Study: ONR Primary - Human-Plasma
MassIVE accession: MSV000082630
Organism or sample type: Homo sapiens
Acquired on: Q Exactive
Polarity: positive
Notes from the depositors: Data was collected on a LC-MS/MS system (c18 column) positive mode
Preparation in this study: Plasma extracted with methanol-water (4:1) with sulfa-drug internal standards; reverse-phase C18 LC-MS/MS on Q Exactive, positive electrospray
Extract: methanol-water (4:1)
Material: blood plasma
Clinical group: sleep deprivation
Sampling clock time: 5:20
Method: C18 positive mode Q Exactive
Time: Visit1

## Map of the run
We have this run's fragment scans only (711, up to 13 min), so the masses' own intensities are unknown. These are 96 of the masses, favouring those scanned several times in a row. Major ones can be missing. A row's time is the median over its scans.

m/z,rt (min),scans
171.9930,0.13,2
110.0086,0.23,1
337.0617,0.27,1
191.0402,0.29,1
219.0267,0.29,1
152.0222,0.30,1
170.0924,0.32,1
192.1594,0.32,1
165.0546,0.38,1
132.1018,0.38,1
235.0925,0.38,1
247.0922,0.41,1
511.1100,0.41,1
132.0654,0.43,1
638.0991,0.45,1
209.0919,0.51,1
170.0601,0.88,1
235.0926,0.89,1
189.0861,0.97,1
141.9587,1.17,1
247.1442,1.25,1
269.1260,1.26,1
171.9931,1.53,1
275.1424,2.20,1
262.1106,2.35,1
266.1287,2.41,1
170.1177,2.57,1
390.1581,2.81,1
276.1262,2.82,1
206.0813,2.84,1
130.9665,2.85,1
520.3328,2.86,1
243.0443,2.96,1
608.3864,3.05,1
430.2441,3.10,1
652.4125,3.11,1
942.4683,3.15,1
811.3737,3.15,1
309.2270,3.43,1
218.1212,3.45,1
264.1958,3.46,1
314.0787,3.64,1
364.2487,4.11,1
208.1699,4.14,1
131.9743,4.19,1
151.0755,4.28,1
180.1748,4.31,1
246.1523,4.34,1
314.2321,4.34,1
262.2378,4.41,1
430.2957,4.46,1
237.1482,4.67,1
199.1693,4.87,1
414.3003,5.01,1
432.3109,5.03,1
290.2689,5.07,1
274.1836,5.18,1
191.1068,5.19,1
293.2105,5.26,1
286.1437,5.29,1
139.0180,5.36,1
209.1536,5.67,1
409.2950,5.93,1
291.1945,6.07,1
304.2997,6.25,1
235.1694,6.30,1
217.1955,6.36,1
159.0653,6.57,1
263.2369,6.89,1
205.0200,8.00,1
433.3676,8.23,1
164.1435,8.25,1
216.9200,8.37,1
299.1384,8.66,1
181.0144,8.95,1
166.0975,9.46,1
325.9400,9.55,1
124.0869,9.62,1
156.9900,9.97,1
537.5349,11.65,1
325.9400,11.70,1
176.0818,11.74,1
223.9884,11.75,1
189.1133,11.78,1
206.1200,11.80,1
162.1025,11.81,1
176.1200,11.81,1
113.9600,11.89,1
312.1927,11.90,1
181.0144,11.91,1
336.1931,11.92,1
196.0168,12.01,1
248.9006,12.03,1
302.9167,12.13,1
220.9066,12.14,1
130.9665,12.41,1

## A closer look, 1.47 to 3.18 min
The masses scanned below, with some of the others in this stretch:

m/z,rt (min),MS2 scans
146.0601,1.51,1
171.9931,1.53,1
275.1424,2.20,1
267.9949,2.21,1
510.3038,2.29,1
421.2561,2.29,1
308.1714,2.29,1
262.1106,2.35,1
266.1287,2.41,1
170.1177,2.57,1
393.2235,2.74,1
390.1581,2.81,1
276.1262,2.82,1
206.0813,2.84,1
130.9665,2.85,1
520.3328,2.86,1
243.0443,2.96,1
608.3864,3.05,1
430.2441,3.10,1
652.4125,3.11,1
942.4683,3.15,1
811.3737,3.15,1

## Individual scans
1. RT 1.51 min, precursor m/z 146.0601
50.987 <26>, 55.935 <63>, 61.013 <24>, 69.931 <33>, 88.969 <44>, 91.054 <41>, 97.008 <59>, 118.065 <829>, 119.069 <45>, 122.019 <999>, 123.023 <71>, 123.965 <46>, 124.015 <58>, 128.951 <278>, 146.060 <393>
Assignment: Tentative composition C9H8NO+. This scan alone may not settle the call. Much of the strong signal is not assigned to this ion.

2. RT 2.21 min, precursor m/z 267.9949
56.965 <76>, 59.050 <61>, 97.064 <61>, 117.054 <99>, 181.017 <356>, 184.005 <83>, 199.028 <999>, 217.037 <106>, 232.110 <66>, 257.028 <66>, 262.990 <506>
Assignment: Likely metal adduct ion. Confidence 0.72.

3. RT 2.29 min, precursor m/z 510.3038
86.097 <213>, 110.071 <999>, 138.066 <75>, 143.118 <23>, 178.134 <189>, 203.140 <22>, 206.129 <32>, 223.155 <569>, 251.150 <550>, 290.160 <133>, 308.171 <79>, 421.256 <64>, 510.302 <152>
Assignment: [M+H]+ of C23H39N7O6; a weak lead is CC(C)CC(NC(=O)CNC(=O)C(CC(C)C)NC(=O)C(N)Cc1cnc[nH]1)C(=O)NC(C)C(=O)O or something close to it. Confidence 0.52. Likely class: Polypeptides.
Peak formulas, by exact mass:
- 86.097 C5H12N+
- 110.071 C5H8N3+
- 138.066 C6H8N3O+
- 178.134 C10H16N3+
- 223.155 C11H19N4O+
- 251.150 C12H19N4O2+
- 290.160 C13H24NO6+
- 308.171 C14H22N5O3+
- 421.256 C20H33N6O4+ loss of C3H7NO2
- 510.302 C23H40N7O6+ (precursor)
Chance of each structure for C23H39N7O6 [M+H]+:
- CC(C)CC(NC(=O)CNC(=O)C(CC(C)C)NC(=O)C(N)Cc1cnc[nH]1)C(=O)NC(C)C(=O)O 32%
- CCC(C)C(NC(=O)C(N)Cc1cnc[nH]1)C(=O)NCC(=O)NC(CC(C)C)C(=O)NC(C)C(=O)O (in silico) 3%
- other 65%

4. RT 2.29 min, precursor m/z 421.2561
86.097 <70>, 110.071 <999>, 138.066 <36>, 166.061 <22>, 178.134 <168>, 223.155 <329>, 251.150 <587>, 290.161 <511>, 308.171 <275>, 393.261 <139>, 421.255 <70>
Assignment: Neutral losses: CO to 393.261. Small ions: 110.071 C5H8N3+, 86.097 C5H12N+. Formula candidates: C20H33N6O4+ 0.14.

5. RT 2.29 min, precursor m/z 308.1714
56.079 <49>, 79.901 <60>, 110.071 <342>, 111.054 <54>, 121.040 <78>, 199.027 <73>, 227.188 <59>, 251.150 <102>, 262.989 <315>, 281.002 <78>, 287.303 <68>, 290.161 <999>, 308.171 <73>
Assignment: C14H22N5O3+; most likely C14H21N5O3 as [M+H]+. No structure assigned. Confidence 0.89. Likely class: Carboxylic acids and derivatives. This scan alone may not settle the call.
Peak formulas, by exact mass:
- 110.071 C5H8N3+
- 121.040 C6H5N2O+
- 251.150 C12H19N4O2+ loss of C2H3NO
- 290.161 C14H20N5O2+ loss of H2O
- 308.171 C14H22N5O3+ (precursor)
Chance of each structure for C14H21N5O3 [M+H]+:
- CC(C)CC1NC(=O)CNC(=O)C(Cc2cnc[nH]2)NC1=O (in silico) 10%
- CC(C)CC1NC(=O)C(Cc2cnc[nH]2)NC(=O)CNC1=O (in silico) 8%
- other 82%

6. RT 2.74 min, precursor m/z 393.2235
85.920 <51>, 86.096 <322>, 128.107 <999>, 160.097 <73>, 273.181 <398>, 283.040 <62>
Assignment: C17H33N2O8+; most likely C17H32N2O8 as [M+H]+. No structure assigned. Confidence 0.84. Likely class: Carboxylic acids and derivatives.
Peak formulas, by exact mass:
- 86.096 C5H12N+
- 128.107 C7H14NO+
- 160.097 C7H14NO3+
- 273.181 C13H25N2O4+

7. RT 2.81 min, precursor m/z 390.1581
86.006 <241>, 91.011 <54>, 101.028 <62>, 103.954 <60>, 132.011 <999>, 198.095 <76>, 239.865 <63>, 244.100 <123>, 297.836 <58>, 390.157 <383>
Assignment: Neutral losses: C6H10O4 to 244.100. Formula candidates: C17H28NO7S+ 0.26.

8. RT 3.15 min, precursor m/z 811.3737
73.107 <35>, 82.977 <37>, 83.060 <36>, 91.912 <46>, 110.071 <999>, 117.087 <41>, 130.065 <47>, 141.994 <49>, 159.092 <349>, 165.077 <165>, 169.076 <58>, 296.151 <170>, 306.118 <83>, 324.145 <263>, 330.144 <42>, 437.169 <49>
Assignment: C37H51N10O11+; most likely C37H50N10O11 as [M+H]+. No structure assigned. Confidence 0.84.
Peak formulas, by exact mass:
- 110.071 C5H8N3+
- 130.065 C9H8N+
- 159.092 C10H11N2+
- 165.077 C7H9N4O+
- 169.076 C11H9N2+
- 296.151 C16H18N5O+
- 306.118 C12H20NO8+
- 330.144 C17H20N3O4+

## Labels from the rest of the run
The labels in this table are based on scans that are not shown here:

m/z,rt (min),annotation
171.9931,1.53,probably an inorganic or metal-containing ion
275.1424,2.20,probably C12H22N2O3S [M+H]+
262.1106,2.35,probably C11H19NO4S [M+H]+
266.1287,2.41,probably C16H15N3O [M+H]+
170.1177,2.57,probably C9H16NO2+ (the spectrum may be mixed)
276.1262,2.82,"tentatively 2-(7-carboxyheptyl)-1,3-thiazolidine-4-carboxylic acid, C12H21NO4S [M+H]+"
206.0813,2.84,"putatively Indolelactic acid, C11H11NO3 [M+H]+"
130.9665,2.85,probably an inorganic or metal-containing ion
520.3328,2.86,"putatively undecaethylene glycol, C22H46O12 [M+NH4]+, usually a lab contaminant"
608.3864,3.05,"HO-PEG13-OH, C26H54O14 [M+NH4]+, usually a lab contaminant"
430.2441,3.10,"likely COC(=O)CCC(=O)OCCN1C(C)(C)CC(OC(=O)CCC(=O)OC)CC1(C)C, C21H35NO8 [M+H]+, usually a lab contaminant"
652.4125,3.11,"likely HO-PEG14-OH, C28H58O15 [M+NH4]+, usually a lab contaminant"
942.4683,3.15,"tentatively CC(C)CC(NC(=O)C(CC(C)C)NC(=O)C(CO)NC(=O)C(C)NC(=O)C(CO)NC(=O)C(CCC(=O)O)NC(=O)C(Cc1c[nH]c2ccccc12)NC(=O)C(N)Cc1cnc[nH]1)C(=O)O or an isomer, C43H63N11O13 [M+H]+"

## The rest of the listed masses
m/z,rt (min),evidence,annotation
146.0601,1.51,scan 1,tentatively C9H8NO+ (the spectrum may be mixed)
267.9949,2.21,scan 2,probably a metal adduct ion
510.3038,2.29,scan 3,"tentatively CC(C)CC(NC(=O)CNC(=O)C(CC(C)C)NC(=O)C(N)Cc1cnc[nH]1)C(=O)NC(C)C(=O)O or an isomer, C23H39N7O6 [M+H]+"
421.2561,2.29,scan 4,unassigned
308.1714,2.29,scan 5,probably C14H21N5O3 [M+H]+
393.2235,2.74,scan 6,probably C17H32N2O8 [M+H]+
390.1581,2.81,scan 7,unassigned
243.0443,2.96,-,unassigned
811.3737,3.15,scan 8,probably C37H50N10O11 [M+H]+